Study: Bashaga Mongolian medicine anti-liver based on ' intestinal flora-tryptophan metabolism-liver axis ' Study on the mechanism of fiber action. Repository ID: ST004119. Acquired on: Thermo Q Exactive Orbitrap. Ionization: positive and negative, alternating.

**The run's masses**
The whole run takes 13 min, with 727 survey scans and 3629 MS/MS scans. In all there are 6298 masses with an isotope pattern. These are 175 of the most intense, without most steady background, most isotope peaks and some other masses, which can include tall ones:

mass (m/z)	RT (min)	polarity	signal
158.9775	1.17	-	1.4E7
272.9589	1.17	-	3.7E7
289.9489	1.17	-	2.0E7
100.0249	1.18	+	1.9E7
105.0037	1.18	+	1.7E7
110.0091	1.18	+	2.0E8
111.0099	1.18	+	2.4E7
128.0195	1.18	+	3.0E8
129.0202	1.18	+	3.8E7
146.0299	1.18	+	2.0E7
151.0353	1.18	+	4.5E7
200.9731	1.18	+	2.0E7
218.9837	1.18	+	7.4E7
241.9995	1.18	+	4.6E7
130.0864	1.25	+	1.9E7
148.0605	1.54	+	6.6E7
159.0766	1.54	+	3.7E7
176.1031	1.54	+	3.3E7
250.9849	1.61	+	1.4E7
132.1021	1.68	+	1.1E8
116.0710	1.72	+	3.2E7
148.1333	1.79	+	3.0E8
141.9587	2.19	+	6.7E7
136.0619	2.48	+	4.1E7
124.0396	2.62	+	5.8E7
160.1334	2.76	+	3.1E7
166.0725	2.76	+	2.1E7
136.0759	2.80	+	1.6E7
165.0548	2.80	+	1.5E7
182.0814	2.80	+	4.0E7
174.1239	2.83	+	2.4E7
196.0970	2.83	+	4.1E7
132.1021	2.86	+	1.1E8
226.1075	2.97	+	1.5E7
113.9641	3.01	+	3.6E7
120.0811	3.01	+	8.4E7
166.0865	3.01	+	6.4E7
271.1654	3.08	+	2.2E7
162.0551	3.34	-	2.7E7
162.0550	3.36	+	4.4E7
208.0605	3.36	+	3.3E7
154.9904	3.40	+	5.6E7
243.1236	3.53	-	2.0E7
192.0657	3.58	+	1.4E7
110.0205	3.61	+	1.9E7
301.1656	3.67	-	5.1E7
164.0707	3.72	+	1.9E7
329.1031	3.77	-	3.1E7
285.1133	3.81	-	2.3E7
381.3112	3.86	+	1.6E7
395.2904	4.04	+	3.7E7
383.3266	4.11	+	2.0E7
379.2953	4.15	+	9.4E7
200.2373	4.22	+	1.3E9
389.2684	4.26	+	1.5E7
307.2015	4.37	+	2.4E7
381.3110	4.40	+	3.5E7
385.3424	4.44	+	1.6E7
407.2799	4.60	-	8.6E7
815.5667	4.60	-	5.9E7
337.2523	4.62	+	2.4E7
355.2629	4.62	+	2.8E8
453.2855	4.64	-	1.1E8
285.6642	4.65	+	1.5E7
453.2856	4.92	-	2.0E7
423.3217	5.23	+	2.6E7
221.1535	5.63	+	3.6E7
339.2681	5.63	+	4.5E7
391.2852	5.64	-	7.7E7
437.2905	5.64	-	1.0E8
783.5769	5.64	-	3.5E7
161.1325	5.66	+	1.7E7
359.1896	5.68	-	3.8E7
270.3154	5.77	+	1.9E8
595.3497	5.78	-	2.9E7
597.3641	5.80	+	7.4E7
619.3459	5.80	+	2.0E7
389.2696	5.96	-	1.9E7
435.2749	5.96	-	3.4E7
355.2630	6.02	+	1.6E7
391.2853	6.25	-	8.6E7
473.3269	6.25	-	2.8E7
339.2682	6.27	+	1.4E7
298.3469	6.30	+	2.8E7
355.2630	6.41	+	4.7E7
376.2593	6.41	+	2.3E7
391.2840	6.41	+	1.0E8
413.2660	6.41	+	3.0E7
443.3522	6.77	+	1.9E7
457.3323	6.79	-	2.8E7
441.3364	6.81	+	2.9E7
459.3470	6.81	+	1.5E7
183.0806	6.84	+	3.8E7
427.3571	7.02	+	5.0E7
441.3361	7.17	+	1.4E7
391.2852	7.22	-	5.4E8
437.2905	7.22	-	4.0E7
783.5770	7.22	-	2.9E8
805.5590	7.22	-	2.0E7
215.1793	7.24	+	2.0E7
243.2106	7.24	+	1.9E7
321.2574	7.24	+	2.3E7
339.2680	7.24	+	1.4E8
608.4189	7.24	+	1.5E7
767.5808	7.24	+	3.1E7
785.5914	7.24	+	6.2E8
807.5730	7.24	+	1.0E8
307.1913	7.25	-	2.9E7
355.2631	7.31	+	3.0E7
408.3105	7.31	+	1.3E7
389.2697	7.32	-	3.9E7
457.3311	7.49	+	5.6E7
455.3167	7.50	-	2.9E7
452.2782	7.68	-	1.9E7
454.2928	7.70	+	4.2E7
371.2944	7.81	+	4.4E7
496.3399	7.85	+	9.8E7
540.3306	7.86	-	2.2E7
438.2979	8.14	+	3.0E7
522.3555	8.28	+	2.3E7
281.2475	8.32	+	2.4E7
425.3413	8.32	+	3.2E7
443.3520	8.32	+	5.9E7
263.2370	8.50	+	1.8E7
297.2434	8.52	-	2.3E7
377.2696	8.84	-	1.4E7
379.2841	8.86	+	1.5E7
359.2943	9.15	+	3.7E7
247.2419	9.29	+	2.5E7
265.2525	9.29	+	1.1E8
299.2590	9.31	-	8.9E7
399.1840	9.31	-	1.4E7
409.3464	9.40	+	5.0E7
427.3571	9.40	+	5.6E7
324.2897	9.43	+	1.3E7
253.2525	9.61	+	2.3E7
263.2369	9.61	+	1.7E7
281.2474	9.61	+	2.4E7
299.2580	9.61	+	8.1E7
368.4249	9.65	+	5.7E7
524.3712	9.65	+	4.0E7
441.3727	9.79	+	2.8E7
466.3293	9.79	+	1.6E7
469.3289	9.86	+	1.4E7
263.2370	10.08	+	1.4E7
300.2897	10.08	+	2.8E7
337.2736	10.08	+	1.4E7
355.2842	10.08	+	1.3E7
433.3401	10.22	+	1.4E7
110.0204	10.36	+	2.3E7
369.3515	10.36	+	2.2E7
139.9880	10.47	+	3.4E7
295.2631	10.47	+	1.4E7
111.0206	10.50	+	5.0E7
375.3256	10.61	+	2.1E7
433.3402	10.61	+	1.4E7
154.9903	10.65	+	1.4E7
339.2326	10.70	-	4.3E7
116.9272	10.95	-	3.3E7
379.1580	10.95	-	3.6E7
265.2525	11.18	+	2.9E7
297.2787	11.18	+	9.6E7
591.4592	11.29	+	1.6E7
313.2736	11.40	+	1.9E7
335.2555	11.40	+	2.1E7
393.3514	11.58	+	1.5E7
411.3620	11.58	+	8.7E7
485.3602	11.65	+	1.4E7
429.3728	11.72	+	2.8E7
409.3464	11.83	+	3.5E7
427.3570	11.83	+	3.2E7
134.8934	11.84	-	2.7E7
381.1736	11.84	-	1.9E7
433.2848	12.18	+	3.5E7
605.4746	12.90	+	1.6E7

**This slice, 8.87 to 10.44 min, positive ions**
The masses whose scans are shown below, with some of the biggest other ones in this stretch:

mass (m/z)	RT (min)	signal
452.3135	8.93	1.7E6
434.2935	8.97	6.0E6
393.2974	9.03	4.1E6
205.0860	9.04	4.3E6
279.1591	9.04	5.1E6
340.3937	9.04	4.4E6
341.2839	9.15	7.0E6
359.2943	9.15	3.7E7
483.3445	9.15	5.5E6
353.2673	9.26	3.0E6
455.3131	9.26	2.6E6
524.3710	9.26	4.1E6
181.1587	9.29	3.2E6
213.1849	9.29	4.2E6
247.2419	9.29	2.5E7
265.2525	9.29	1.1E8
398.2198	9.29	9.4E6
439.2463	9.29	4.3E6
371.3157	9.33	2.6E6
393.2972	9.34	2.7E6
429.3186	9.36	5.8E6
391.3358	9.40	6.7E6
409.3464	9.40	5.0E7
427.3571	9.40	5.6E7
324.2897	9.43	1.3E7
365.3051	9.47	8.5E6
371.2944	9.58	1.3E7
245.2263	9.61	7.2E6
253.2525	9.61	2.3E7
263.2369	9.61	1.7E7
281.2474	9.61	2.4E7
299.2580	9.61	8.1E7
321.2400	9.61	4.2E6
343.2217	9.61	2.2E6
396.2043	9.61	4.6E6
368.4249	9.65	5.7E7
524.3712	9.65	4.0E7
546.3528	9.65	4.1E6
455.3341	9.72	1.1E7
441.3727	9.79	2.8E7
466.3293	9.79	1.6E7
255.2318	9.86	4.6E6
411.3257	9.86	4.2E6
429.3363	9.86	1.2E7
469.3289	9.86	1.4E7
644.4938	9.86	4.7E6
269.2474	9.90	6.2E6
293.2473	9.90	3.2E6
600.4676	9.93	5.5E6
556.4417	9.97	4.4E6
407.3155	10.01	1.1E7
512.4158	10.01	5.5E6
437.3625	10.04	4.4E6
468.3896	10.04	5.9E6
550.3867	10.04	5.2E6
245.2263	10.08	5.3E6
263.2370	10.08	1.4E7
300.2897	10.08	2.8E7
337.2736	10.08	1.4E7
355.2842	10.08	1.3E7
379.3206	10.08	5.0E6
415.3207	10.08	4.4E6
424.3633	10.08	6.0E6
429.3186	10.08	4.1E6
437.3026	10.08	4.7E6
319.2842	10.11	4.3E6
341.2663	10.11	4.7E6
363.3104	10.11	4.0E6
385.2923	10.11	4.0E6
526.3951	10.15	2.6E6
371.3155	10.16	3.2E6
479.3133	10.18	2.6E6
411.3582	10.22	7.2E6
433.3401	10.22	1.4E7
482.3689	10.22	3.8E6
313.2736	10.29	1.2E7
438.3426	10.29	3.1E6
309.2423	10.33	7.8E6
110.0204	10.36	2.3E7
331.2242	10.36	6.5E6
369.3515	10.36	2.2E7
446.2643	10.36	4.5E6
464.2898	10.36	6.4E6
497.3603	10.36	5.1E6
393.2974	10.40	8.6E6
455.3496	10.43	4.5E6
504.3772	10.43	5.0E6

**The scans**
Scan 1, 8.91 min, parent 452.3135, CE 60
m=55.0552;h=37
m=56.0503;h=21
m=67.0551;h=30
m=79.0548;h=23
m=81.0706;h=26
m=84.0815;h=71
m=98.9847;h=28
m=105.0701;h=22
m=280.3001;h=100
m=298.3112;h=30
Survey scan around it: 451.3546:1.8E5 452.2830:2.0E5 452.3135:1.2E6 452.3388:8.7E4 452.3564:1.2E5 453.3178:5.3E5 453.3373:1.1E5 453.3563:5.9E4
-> Ion formula probably C22H47NO6P+. Likely class: Glycerophospholipids.
Annotated peaks: m/z 298.3112 C19H40NO+; m/z 105.0701 C8H9+; m/z 98.9847 H4O4P+; m/z 84.0815 C5H10N+; m/z 81.0706 C6H9+; m/z 79.0548 C6H7+; m/z 67.0551 C5H7+; m/z 56.0503 C3H6N+; m/z 55.0552 C4H7+

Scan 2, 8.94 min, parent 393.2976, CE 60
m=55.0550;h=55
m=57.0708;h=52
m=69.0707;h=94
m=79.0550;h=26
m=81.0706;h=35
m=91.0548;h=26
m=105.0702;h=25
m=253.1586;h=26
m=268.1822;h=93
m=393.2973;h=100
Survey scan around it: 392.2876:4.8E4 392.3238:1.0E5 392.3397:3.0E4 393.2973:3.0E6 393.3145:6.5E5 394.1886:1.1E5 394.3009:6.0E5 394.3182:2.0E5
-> C22H42NaO4+; most likely C22H42O4 as [M+Na]+. No structure assigned.
Annotated peaks: m/z 393.2973 C22H42NaO4+ (precursor); m/z 105.0702 C8H9+; m/z 91.0548 C7H7+; m/z 81.0706 C6H9+; m/z 79.0550 C6H7+; m/z 69.0707 C5H9+; m/z 57.0708 C4H9+; m/z 55.0550 C4H7+

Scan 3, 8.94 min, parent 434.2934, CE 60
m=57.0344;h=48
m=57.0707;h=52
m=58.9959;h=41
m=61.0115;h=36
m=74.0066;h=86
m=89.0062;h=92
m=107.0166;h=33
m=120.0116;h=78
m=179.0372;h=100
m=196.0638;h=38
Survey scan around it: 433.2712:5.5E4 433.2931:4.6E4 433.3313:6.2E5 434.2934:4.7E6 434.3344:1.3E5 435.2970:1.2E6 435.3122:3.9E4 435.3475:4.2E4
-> Ion formula probably C22H44NO5S+. Likely class: Carboxylic acids and derivatives.
Annotated peaks: m/z 196.0638 C6H14NO4S+; m/z 120.0116 C3H6NO2S+; m/z 107.0166 C3H7O2S+; m/z 89.0062 C3H5OS+; m/z 74.0066 C2H4NS+; m/z 61.0115 C2H5S+; m/z 58.9959 C2H3S+; m/z 57.0707 C4H9+; m/z 57.0344 C3H5O+

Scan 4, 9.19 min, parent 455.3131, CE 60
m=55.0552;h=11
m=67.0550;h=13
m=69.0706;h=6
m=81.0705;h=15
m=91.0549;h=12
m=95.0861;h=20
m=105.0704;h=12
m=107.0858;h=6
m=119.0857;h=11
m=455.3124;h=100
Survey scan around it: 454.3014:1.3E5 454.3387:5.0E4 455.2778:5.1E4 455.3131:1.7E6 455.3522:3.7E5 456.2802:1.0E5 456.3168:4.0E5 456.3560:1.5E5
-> Small ions: 119.0857 C9H11+, 107.0858 C8H11+, 105.0704 C8H9+, 95.0861 C7H11+, 91.0549 C7H7+, 81.0705 C6H9+, 69.0706 C5H9+. No formula scored well. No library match.

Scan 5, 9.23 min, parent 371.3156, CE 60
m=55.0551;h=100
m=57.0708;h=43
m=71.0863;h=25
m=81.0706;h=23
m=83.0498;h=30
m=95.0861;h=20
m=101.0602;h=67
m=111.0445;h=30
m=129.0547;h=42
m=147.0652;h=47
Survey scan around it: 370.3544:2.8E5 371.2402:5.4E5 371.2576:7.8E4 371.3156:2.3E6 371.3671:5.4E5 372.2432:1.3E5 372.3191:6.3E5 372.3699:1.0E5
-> [M+H]+ of C22H42O4; best candidate, uncertain: Di(2-ethylhexyl) adipate, CCCCC(CC)COC(=O)CCCCC(=O)OCC(CC)CCCC. Likely class: Fatty Acyls.
Annotated peaks: m/z 147.0652 C6H11O4+; m/z 129.0547 C6H9O3+; m/z 111.0445 C6H7O2+; m/z 101.0602 C5H9O2+; m/z 95.0861 C7H11+; m/z 83.0498 C5H7O+; m/z 81.0706 C6H9+; m/z 71.0863 C5H11+; m/z 57.0708 C4H9+; m/z 55.0551 C4H7+
Possible structures for C22H42O4 [M+H]+ (probability): Di(2-ethylhexyl) adipate, CCCCC(CC)COC(=O)CCCCC(=O)OCC(CC)CCCC, p=54%; not listed, p=46%

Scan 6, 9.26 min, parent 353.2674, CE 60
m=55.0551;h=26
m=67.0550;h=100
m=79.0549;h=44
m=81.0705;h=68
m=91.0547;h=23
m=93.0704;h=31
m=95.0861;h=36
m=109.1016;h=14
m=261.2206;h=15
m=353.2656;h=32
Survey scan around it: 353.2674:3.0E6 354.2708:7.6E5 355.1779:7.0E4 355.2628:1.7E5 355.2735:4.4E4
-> Likely the lipid MG 18:3 (C21H36O4, [M+H]+).
Annotated peaks: m/z 109.1016 C8H13+; m/z 95.0861 C7H11+; m/z 93.0704 C7H9+; m/z 91.0547 C7H7+; m/z 81.0705 C6H9+; m/z 79.0549 C6H7+; m/z 67.0550 C5H7+; m/z 55.0551 C4H7+

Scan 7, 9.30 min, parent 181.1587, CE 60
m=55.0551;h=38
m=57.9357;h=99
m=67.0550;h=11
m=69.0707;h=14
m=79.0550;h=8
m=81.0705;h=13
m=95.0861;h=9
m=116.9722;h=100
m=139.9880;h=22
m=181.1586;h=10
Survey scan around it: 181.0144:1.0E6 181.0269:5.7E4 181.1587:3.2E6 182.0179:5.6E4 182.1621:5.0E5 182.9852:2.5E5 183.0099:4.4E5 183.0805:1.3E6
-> Ion formula probably C12H21O+. Much of the strong signal is not assigned to this ion.

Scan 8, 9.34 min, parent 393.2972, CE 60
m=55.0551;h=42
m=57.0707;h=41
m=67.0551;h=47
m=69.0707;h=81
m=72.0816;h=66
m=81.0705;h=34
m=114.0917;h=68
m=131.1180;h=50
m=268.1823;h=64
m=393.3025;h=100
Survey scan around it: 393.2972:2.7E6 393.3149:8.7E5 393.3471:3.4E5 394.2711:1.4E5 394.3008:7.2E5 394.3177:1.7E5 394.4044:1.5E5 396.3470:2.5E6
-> Small ions: 114.0917 C6H12NO+, 81.0705 C6H9+, 72.0816 C4H10N+, 69.0707 C5H9+. No formula scored well. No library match.

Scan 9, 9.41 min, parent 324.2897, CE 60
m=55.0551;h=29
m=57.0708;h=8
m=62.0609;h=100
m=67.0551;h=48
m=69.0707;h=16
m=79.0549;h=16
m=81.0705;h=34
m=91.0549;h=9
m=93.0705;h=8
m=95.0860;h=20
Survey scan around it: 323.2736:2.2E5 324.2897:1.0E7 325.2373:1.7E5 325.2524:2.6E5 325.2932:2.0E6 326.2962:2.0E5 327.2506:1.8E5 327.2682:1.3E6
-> A weak lead: NAE 18:2, C20H37NO2, [M+H]+.
Annotated peaks: m/z 95.0860 C7H11+; m/z 93.0705 C7H9+; m/z 91.0549 C7H7+; m/z 81.0705 C6H9+; m/z 79.0549 C6H7+; m/z 69.0707 C5H9+; m/z 67.0551 C5H7+; m/z 62.0609 C2H8NO+; m/z 57.0708 C4H9+; m/z 55.0551 C4H7+

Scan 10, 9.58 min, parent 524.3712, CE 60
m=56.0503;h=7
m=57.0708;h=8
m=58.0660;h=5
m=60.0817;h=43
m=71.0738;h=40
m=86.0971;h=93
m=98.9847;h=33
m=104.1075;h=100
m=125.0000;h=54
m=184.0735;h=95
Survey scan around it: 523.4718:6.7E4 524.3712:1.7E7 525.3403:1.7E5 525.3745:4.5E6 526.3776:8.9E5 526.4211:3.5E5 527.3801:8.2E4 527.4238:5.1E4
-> Level 3: LPC 18:0 | C26H54NO7P | [M+H]+.
Annotated peaks: m/z 184.0735 C5H15NO4P+; m/z 125.0000 C2H6O4P+; m/z 104.1075 C5H14NO+; m/z 98.9847 H4O4P+; m/z 86.0971 C5H12N+; m/z 60.0817 C3H10N+; m/z 58.0660 C3H8N+; m/z 57.0708 C4H9+; m/z 56.0503 C3H6N+

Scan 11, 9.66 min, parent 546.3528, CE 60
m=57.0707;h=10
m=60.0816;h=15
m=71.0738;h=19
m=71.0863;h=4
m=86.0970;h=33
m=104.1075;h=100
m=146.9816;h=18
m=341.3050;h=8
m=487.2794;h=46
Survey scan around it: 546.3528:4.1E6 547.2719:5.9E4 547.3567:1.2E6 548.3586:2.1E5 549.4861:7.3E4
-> Appears at about the same time as scan 10, and together they fit one molecule, C26H54NO7P, as [M+H]+ there and [M+Na]+ here. So this ion is probably C26H54NNaO7P+.
Annotated peaks: m/z 146.9816 C2H5NaO4P+; m/z 104.1075 C5H14NO+; m/z 86.0970 C5H12N+; m/z 60.0816 C3H10N+; m/z 57.0707 C4H9+

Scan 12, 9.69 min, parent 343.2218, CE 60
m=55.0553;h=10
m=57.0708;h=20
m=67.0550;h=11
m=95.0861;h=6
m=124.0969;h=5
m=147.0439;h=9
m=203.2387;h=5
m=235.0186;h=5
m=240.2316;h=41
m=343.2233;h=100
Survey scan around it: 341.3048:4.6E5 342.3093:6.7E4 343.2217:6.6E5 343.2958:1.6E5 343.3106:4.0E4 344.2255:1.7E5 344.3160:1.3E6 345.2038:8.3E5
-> Small ions: 95.0861 C7H11+. No formula scored well. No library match.

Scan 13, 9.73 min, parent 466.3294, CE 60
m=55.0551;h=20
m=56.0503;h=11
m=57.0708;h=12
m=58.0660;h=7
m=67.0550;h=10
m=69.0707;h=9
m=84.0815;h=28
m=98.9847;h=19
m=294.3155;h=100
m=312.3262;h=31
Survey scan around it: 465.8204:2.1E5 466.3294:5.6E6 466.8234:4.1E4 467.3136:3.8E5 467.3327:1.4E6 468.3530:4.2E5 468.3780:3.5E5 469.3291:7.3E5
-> Composition C23H49NO6P+; not identified further.

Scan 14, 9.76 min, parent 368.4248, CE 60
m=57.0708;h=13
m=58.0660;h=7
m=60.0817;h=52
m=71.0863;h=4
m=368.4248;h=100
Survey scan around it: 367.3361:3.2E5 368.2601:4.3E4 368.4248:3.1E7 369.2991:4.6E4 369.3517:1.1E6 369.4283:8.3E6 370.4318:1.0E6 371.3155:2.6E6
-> [M]+ of C25H54N; a weak lead is docosyl(trimethyl)azanium, CCCCCCCCCCCCCCCCCCCCCC[N+](C)(C)C or something close to it.
Annotated peaks: m/z 368.4248 C25H54N+ (precursor); m/z 71.0863 C5H11+; m/z 60.0817 C3H10N+; m/z 58.0660 C3H8N+; m/z 57.0708 C4H9+
Possible structures for C25H54N [M]+ (probability): docosyl(trimethyl)azanium, CCCCCCCCCCCCCCCCCCCCCC[N+](C)(C)C, p=46%; not listed, p=54%

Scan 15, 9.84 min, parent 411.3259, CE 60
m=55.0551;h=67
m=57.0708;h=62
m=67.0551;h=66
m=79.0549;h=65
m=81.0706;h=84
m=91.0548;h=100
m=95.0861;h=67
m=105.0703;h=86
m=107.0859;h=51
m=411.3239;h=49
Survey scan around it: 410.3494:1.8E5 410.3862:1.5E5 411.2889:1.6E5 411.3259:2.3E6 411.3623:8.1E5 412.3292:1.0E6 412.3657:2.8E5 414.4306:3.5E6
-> Small ions: 107.0859 C8H11+, 105.0703 C8H9+, 95.0861 C7H11+, 91.0548 C7H7+, 81.0706 C6H9+, 79.0549 C6H7+. No formula scored well. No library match.

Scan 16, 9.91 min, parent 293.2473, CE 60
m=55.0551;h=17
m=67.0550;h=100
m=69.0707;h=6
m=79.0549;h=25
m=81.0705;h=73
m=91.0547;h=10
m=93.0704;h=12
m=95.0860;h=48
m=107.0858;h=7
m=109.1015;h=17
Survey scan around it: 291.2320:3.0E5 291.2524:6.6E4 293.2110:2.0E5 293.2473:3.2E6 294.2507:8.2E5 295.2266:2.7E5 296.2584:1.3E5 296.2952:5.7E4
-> A weak lead: FA 18:3 methyl ester, C19H32O2, [M+H]+.
Annotated peaks: m/z 109.1015 C8H13+; m/z 107.0858 C8H11+; m/z 95.0860 C7H11+; m/z 93.0704 C7H9+; m/z 91.0547 C7H7+; m/z 81.0705 C6H9+; m/z 79.0549 C6H7+; m/z 69.0707 C5H9+; m/z 67.0550 C5H7+; m/z 55.0551 C4H7+

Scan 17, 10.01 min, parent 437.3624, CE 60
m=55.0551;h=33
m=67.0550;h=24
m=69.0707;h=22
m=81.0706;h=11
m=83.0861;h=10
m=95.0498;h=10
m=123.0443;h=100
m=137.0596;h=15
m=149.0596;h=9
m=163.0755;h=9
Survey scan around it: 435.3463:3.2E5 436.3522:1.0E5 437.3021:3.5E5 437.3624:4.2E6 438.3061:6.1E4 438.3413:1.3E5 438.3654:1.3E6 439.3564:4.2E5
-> C27H49O4+; most likely C27H48O4 as [M+H]+. No structure assigned. Likely class: Fatty Acyls.
Annotated peaks: m/z 163.0755 C10H11O2+; m/z 149.0596 C9H9O2+; m/z 137.0596 C8H9O2+; m/z 123.0443 C7H7O2+; m/z 95.0498 C6H7O+; m/z 83.0861 C6H11+; m/z 81.0706 C6H9+; m/z 69.0707 C5H9+; m/z 67.0550 C5H7+; m/z 55.0551 C4H7+
Possible structures for C27H48O4 [M+H]+ (probability): CCCCCCC(O)C(O)CCCCCCCCCCCCCc1cc(O)cc(O)c1 (in silico), p=5%; CCCCCCCCC(O)C(O)CCCCCCCCCCCc1cc(O)cc(O)c1 (in silico), p=5%; OCCCCCCCCCCCCCCCCCCCC(O)Cc1cc(O)cc(O)c1 (in silico), p=3%; not listed, p=87%

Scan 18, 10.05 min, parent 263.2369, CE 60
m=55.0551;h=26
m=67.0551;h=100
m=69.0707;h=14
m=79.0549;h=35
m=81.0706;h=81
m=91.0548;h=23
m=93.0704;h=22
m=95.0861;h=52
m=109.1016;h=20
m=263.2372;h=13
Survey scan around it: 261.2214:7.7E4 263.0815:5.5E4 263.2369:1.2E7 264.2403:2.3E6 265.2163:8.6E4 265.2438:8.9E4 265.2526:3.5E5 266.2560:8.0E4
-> Composition C18H31O+; not identified further. Likely class: Fatty Acyls. May be an in-source fragment.
Annotated peaks: m/z 263.2372 C18H31O+ (precursor); m/z 109.1016 C8H13+; m/z 95.0861 C7H11+; m/z 93.0704 C7H9+; m/z 91.0548 C7H7+; m/z 81.0706 C6H9+; m/z 79.0549 C6H7+; m/z 69.0707 C5H9+; m/z 67.0551 C5H7+; m/z 55.0551 C4H7+

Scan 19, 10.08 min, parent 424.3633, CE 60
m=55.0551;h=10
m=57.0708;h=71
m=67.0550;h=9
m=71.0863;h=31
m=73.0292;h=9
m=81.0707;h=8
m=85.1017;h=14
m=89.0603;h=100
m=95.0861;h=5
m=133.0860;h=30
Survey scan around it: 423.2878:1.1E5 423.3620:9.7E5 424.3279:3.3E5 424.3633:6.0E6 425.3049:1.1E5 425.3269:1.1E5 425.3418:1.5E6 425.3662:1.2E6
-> [M+NH4]+ of C22H46O6; a weak lead is Laureth-5, CCCCCCCCCCCCOCCOCCOCCOCCOCCO or something close to it. Likely class: Organooxygen compounds.
Annotated peaks: m/z 95.0861 C7H11+; m/z 85.1017 C6H13+; m/z 81.0707 C6H9+; m/z 73.0292 C3H5O2+; m/z 71.0863 C5H11+; m/z 67.0550 C5H7+; m/z 57.0708 C4H9+; m/z 55.0551 C4H7+

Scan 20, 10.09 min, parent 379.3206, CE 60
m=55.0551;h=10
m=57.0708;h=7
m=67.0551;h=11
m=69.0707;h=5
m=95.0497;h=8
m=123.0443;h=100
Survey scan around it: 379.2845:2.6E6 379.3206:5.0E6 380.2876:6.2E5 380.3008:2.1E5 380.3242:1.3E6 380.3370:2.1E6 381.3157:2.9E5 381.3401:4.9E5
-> C24H43O3+; most likely C24H42O3 as [M+H]+. No structure assigned. Likely class: Fatty Acyls.
Annotated peaks: m/z 123.0443 C7H7O2+; m/z 95.0497 C6H7O+; m/z 69.0707 C5H9+; m/z 67.0551 C5H7+; m/z 57.0708 C4H9+; m/z 55.0551 C4H7+
Possible structures for C24H42O3 [M+H]+ (probability): CCCCCCCCCCCCCCCCC(O)Cc1cc(O)cc(O)c1 (in silico), p=11%; not listed, p=89%

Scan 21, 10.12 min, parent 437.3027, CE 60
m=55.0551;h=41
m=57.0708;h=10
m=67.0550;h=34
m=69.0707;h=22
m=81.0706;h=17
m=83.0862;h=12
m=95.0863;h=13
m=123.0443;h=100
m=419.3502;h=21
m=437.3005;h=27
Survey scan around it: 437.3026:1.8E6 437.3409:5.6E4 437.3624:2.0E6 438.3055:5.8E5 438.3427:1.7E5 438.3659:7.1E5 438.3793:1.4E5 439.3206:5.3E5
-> Composition C27H42NaO3+; not identified further. This ion alone may not settle the call.
Annotated peaks: m/z 437.3005 C27H42NaO3+ (precursor); m/z 123.0443 C7H7O2+; m/z 95.0863 C7H11+; m/z 83.0862 C6H11+; m/z 81.0706 C6H9+; m/z 69.0707 C5H9+; m/z 67.0550 C5H7+; m/z 57.0708 C4H9+; m/z 55.0551 C4H7+

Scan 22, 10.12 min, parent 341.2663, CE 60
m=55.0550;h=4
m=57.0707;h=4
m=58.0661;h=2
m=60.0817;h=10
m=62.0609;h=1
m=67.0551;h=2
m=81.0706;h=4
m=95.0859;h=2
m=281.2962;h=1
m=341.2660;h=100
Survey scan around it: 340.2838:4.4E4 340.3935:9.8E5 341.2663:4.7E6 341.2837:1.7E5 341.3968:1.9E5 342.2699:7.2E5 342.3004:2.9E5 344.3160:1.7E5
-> Composition C18H38NaO4+; not identified further. This ion alone may not settle the call.
Annotated peaks: m/z 341.2660 C18H38NaO4+ (precursor); m/z 95.0859 C7H11+; m/z 81.0706 C6H9+; m/z 67.0551 C5H7+; m/z 57.0707 C4H9+; m/z 55.0550 C4H7+

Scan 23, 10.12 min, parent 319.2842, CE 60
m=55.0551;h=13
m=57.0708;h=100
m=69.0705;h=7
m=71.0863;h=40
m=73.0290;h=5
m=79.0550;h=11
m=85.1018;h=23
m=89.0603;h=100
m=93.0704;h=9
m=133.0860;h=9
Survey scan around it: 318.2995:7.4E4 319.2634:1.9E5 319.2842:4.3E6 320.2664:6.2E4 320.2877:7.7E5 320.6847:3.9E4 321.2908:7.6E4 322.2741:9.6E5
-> Neutral formula C18H38O4 ([M+H]+); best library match Triethylene Glycol Monododecyl Ether, SMILES CCCCCCCCCCCCOCCOCCOCCO. Branching and double-bond position are not determined by this spectrum.
Annotated peaks: m/z 85.1018 C6H13+; m/z 71.0863 C5H11+; m/z 69.0705 C5H9+; m/z 57.0708 C4H9+

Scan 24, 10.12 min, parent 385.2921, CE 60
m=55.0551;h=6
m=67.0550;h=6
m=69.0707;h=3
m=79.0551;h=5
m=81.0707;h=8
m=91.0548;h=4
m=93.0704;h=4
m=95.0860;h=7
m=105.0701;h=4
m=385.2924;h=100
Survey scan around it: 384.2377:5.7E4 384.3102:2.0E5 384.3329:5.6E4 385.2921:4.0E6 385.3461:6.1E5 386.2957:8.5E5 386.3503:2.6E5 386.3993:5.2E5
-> [M+Na]+ of C20H42O5; probably 3,6,9,12-Tetraoxatetracosan-1-ol, CCCCCCCCCCCCOCCOCCOCCOCCO or a near isomer. Likely class: Organooxygen compounds. This ion alone may not settle the call.
Annotated peaks: m/z 385.2924 C20H42NaO5+ (precursor); m/z 105.0701 C8H9+; m/z 95.0860 C7H11+; m/z 93.0704 C7H9+; m/z 91.0548 C7H7+; m/z 81.0707 C6H9+; m/z 79.0551 C6H7+; m/z 69.0707 C5H9+; m/z 67.0550 C5H7+; m/z 55.0551 C4H7+

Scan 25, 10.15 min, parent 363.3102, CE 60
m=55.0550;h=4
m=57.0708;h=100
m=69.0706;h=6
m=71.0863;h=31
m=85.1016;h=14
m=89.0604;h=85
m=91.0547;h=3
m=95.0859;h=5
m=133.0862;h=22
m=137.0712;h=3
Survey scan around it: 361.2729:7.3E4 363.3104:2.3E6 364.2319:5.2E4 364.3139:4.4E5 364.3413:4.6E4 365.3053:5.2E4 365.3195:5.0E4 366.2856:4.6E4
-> Comes out with scan 24, and the two masses fit one molecule, C20H42O5, as [M+Na]+ there and [M+H]+ here. [M+H]+ of C20H42O5; probably 3,6,9,12-Tetraoxatetracosan-1-ol, CCCCCCCCCCCCOCCOCCOCCOCCO or a near isomer. Likely class: Organooxygen compounds.
Annotated peaks: m/z 95.0859 C7H11+; m/z 85.1016 C6H13+; m/z 71.0863 C5H11+; m/z 69.0706 C5H9+; m/z 57.0708 C4H9+

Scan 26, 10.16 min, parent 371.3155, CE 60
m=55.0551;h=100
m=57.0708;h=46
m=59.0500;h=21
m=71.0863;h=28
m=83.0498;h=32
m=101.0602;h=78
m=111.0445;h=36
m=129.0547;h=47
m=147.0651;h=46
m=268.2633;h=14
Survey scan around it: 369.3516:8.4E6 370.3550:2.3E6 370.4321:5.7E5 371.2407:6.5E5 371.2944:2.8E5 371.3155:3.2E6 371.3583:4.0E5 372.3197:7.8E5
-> [M+H]+ of C22H42O4; best candidate, uncertain: Di(2-ethylhexyl) adipate, CCCCC(CC)COC(=O)CCCCC(=O)OCC(CC)CCCC.
Annotated peaks: m/z 147.0651 C6H11O4+; m/z 129.0547 C6H9O3+; m/z 111.0445 C6H7O2+; m/z 101.0602 C5H9O2+; m/z 83.0498 C5H7O+; m/z 71.0863 C5H11+; m/z 59.0500 C3H7O+; m/z 57.0708 C4H9+; m/z 55.0551 C4H7+
Possible structures for C22H42O4 [M+H]+ (probability): Di(2-ethylhexyl) adipate, CCCCC(CC)COC(=O)CCCCC(=O)OCC(CC)CCCC, p=55%; not listed, p=45%

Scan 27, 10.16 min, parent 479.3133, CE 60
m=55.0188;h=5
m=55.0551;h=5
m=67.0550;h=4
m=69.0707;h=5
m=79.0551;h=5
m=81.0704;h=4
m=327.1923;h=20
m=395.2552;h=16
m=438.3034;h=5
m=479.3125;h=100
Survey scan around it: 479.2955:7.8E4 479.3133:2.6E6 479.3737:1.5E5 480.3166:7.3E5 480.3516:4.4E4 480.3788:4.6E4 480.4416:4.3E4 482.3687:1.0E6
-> Small ions: 81.0704 C6H9+, 79.0551 C6H7+, 69.0707 C5H9+. No formula scored well. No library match.

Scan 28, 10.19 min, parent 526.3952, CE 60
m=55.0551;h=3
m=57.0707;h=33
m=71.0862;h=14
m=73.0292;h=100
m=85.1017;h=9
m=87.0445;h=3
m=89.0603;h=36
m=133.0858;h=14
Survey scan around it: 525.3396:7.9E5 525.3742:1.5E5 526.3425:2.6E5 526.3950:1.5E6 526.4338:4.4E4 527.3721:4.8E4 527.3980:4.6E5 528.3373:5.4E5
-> C26H56NO9+; most likely C26H52O9 as [M+NH4]+. No structure assigned. Likely class: Carboxylic acids and derivatives.
Annotated peaks: m/z 133.0858 C6H13O3+; m/z 89.0603 C4H9O2+; m/z 85.1017 C6H13+; m/z 73.0292 C3H5O2+; m/z 71.0862 C5H11+; m/z 57.0707 C4H9+
Possible structures for C26H52O9 [M+NH4]+ (probability): CCCCCCCCCCCOCCOCCOCCOCCOCCOCCOCCOC=O (in silico), p=9%; CCCCCCCCCCCC(=O)OCCOCCOCCOCCOCCOCCOCCO, p=6%; not listed, p=85%

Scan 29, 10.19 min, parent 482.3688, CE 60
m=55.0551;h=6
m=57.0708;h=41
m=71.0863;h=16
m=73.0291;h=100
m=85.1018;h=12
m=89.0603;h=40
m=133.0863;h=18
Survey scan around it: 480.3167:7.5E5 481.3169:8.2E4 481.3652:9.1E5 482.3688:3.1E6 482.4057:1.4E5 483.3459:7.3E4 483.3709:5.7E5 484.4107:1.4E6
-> Ion formula probably C24H52NO8+.
Annotated peaks: m/z 133.0863 C6H13O3+; m/z 89.0603 C4H9O2+; m/z 85.1018 C6H13+; m/z 73.0291 C3H5O2+; m/z 71.0863 C5H11+; m/z 57.0708 C4H9+; m/z 55.0551 C4H7+

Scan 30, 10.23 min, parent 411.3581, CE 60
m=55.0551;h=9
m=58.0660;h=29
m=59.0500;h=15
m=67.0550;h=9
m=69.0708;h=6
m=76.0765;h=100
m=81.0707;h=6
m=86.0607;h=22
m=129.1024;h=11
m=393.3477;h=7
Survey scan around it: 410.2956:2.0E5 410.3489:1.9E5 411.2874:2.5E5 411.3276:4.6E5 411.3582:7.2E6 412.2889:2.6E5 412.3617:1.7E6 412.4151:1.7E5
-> C24H47N2O3+; most likely C24H46N2O3 as [M+H]+. No structure assigned. Likely class: Carboxylic acids and derivatives.
Annotated peaks: m/z 129.1024 C6H13N2O+; m/z 86.0607 C4H8NO+; m/z 81.0707 C6H9+; m/z 76.0765 C3H10NO+; m/z 69.0708 C5H9+; m/z 67.0550 C5H7+; m/z 59.0500 C3H7O+; m/z 58.0660 C3H8N+; m/z 55.0551 C4H7+

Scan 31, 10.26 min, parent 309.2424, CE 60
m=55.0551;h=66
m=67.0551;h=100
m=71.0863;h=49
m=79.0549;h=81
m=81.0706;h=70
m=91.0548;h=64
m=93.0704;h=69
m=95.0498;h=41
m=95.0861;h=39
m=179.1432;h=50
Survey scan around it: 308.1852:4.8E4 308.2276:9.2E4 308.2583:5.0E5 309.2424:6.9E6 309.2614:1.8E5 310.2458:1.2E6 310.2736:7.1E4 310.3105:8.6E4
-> A weak lead: FA 18:3;O methyl ester, C19H32O3, [M+H]+.
Annotated peaks: m/z 179.1432 C12H19O+; m/z 95.0861 C7H11+; m/z 95.0498 C6H7O+; m/z 93.0704 C7H9+; m/z 91.0548 C7H7+; m/z 81.0706 C6H9+; m/z 79.0549 C6H7+; m/z 71.0863 C5H11+; m/z 67.0551 C5H7+; m/z 55.0551 C4H7+

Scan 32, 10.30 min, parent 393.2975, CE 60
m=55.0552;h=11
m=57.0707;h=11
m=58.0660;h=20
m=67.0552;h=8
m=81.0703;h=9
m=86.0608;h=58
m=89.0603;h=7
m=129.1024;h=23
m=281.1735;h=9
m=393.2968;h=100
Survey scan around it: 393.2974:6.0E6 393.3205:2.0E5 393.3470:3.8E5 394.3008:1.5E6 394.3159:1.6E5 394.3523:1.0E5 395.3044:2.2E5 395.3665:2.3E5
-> Small ions: 129.1024 C6H13N2O+, 89.0603 C4H9O2+, 86.0608 C4H8NO+, 81.0703 C6H9+. No formula scored well. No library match.

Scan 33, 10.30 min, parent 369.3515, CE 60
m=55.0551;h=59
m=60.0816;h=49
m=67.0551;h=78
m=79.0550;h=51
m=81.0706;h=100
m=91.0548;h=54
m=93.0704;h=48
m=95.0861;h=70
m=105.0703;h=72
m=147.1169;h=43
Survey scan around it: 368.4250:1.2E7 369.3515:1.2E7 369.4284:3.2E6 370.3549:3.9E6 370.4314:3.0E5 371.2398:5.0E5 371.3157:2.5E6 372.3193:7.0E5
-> Composition C27H45+; not identified further.
Annotated peaks: m/z 147.1169 C11H15+; m/z 105.0703 C8H9+; m/z 95.0861 C7H11+; m/z 93.0704 C7H9+; m/z 91.0548 C7H7+; m/z 81.0706 C6H9+; m/z 79.0550 C6H7+; m/z 67.0551 C5H7+; m/z 55.0551 C4H7+
Possible structures (probability): Cholestan-3-One, CC(C)CCCC(C)C1CCC2C3CCC4CC(=O)CCC4(C)C3CCC12C as [M+H-H2O]+, p=18%; 5-beta-cholestan-3-beta,6-beta-diol, CC(C)CCCC(C)C1CCC2C3CC(O)C4CC(O)CCC4(C)C3CCC12C as [M+H-2H2O]+, p=7%; 5beta-cholestane-3alpha,7alpha-diol, CC(C)CCCC(C)C1CCC2C3C(O)CC4CC(O)CCC4(C)C3CCC12C as [M+H-2H2O]+, p=6%; 5alpha-Hydroxycholesterol, CC(C)CCCC(C)C1CCC2C3CCC4(O)CC(O)CCC4(C)C3CCC12C as [M+H-2H2O]+, p=6%; CC(C)CCCC(C)C1CCC2C3CCC4CC(O)CC(O)C4(C)C3CCC12C as [M+H-2H2O]+, p=5%; not listed, p=58%

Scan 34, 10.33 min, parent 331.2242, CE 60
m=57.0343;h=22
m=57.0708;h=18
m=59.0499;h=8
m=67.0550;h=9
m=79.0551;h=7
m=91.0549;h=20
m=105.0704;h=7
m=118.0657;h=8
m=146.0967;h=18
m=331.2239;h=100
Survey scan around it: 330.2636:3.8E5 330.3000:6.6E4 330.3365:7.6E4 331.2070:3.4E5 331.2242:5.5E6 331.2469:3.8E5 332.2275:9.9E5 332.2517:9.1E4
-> Elutes with scan 31, and the two masses fit one molecule, C19H32O3, as [M+H]+ there and [M+Na]+ here. The ion is then C19H32NaO3+.
Annotated peaks: m/z 331.2239 C19H32NaO3+ (precursor); m/z 105.0704 C8H9+; m/z 91.0549 C7H7+; m/z 79.0551 C6H7+; m/z 67.0550 C5H7+; m/z 59.0499 C3H7O+; m/z 57.0708 C4H9+; m/z 57.0343 C3H5O+

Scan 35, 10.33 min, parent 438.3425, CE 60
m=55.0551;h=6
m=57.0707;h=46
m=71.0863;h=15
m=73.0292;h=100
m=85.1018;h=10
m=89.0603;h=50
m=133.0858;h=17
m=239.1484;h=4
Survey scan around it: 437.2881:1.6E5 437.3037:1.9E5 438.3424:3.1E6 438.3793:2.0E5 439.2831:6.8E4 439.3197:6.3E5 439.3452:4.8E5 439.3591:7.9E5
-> C22H48NO7+; most likely C22H44O7 as [M+NH4]+. No structure assigned.
Annotated peaks: m/z 133.0858 C6H13O3+; m/z 89.0603 C4H9O2+; m/z 85.1018 C6H13+; m/z 73.0292 C3H5O2+; m/z 71.0863 C5H11+; m/z 57.0707 C4H9+; m/z 55.0551 C4H7+

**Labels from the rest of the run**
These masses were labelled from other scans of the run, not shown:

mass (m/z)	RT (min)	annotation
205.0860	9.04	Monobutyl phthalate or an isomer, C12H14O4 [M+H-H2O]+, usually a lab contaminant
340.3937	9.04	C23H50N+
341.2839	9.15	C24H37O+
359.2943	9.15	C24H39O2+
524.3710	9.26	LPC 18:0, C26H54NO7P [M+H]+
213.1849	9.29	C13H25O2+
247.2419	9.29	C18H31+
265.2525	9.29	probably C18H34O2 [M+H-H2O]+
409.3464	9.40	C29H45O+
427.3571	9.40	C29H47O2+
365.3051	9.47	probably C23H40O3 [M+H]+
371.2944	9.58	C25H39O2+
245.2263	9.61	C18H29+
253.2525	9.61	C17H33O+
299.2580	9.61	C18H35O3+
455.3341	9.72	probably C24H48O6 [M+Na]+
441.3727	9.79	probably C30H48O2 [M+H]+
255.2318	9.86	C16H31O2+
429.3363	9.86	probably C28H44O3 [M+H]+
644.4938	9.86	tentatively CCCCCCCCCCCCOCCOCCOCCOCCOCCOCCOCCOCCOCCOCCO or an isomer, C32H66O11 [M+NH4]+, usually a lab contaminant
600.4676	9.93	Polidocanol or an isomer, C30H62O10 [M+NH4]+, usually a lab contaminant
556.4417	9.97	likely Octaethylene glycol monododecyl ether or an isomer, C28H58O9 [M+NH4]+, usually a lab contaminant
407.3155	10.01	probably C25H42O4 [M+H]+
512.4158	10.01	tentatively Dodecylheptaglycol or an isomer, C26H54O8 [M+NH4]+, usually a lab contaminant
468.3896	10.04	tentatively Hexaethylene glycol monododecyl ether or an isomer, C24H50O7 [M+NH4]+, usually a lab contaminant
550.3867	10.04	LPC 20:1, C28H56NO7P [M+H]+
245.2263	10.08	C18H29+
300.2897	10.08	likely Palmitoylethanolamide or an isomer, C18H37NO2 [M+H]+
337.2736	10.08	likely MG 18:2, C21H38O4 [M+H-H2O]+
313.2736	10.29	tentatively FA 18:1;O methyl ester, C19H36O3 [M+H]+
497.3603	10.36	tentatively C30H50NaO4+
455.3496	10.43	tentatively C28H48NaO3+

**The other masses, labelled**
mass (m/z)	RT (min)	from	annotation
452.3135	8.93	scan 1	tentatively C22H47NO6P+
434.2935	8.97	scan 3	tentatively C22H44NO5S+
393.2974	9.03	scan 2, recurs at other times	probably C22H42O4 [M+Na]+ (perhaps background, or a peak's tail)
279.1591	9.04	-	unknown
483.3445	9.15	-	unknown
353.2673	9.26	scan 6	likely MG 18:3, C21H36O4 [M+H]+
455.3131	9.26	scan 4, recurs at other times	unknown (perhaps background, or a peak's tail)
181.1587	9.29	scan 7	tentatively C12H21O+ (the spectrum may be mixed)
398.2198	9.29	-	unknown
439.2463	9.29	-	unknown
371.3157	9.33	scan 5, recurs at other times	tentatively Di(2-ethylhexyl) adipate, C22H42O4 [M+H]+, usually a lab contaminant (perhaps background, or a peak's tail)
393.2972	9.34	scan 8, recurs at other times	unknown (perhaps background, or a peak's tail)
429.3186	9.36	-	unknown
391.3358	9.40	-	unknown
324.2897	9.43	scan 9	tentatively NAE 18:2, C20H37NO2 [M+H]+
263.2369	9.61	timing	probably [M+H-2H2O]+ of the molecule that gives 299.2580 (C18H34O3)
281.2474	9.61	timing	probably [M+H-H2O]+ of the molecule that gives 299.2580 (C18H34O3)
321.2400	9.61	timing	probably [M+Na]+ of the molecule that gives 299.2580 (C18H34O3)
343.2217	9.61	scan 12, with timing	probably [M+2Na-H]+ of the molecule that gives 299.2580 (C18H34O3)
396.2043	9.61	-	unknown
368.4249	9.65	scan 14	tentatively docosyl(trimethyl)azanium or an isomer, C25H54N [M]+, usually a lab contaminant
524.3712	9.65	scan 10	LPC 18:0, C26H54NO7P [M+H]+
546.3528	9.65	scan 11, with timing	probably [M+Na]+ of the molecule that gives 524.3712 (LPC 18:0)
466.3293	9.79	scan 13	probably C23H49NO6P+
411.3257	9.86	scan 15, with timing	probably [M+H-H2O]+ of the molecule that gives 429.3363 (C28H44O3)
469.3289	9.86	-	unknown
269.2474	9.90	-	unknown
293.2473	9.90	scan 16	tentatively FA 18:3 methyl ester, C19H32O2 [M+H]+
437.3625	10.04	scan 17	probably C27H48O4 [M+H]+
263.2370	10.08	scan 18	C18H31O+
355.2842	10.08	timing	probably [M+H]+ of the molecule that gives 337.2736 (likely MG 18:2)
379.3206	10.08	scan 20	probably C24H42O3 [M+H]+
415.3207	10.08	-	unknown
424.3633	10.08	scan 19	tentatively Laureth-5 or an isomer, C22H46O6 [M+NH4]+, usually a lab contaminant
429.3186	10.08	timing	probably [M+Na]+ of the molecule that gives 424.3633 (tentatively Laureth-5 or an isomer), usually a lab contaminant
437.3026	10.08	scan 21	probably C27H42NaO3+
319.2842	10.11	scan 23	putatively Triethylene Glycol Monododecyl Ether or an isomer, C18H38O4 [M+H]+, usually a lab contaminant
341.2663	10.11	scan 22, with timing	probably [M+Na]+ of the molecule that gives 319.2842 (putatively Triethylene Glycol Monododecyl Ether or an isomer), usually a lab contaminant
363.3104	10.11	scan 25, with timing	probably [M+H]+ of the molecule that gives 385.2923 (likely 3,6,9,12-Tetraoxatetracosan-1-ol or an isomer), usually a lab contaminant
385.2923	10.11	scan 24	likely 3,6,9,12-Tetraoxatetracosan-1-ol or an isomer, C20H42O5 [M+Na]+, usually a lab contaminant
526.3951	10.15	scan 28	probably C26H52O9 [M+NH4]+, in a PEG-type series, so probably a contaminant
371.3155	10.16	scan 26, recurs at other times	tentatively Di(2-ethylhexyl) adipate, C22H42O4 [M+H]+, usually a lab contaminant (perhaps background, or a peak's tail)
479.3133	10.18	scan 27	unknown
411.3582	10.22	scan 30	probably C24H46N2O3 [M+H]+
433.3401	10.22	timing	probably [M+Na]+ of the molecule that gives 411.3582 (C24H46N2O3)
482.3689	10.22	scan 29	tentatively C24H52NO8+, in a PEG-type series, so probably a contaminant
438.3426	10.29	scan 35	probably C22H44O7 [M+NH4]+, in a PEG-type series, so probably a contaminant
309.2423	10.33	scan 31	tentatively FA 18:3;O methyl ester, C19H32O3 [M+H]+
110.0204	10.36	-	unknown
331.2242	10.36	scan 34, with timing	probably [M+Na]+ of the molecule that gives 309.2423 (tentatively FA 18:3;O methyl ester)
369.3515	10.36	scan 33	C27H45+
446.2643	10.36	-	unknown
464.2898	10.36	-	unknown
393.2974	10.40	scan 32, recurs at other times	unknown (perhaps background, or a peak's tail)
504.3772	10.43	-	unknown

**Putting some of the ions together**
- At 9.61 min, 5 masses probably come from one molecule, C18H34O3: 299.2580 [M+H]+, 321.2400 [M+Na]+, 281.2474 [M+H-H2O]+, 263.2369 [M+H-2H2O]+ and 343.2217 [M+2Na-H]+.
- At 9.65 min, 2 masses probably come from one molecule, LPC 18:0 (C26H54NO7P): 524.3712 [M+H]+ and 546.3528 [M+Na]+.
- At 9.86 min, 2 masses probably come from one molecule, C28H44O3: 429.3363 [M+H]+ and 411.3257 [M+H-H2O]+.
- At 10.08 min, 2 masses probably come from one molecule, likely MG 18:2 (C21H38O4): 337.2736 [M+H-H2O]+ and 355.2842 [M+H]+.
- At 10.08 min, 2 masses probably come from one molecule, tentatively Laureth-5 or an isomer (C22H46O6), usually a lab contaminant: 424.3633 [M+NH4]+ and 429.3186 [M+Na]+.
- At 10.11 min, 2 masses probably come from one molecule, putatively Triethylene Glycol Monododecyl Ether or an isomer (C18H38O4), usually a lab contaminant: 319.2842 [M+H]+ and 341.2663 [M+Na]+.
- At 10.11 min, 2 masses probably come from one molecule, likely 3,6,9,12-Tetraoxatetracosan-1-ol or an isomer (C20H42O5), usually a lab contaminant: 385.2923 [M+Na]+ and 363.3104 [M+H]+.
- At 10.22 min, 2 masses probably come from one molecule, C24H46N2O3: 411.3582 [M+H]+ and 433.3401 [M+Na]+.
- At 10.33 min, 2 masses probably come from one molecule, tentatively FA 18:3;O methyl ester (C19H32O3): 309.2423 [M+H]+ and 331.2242 [M+Na]+.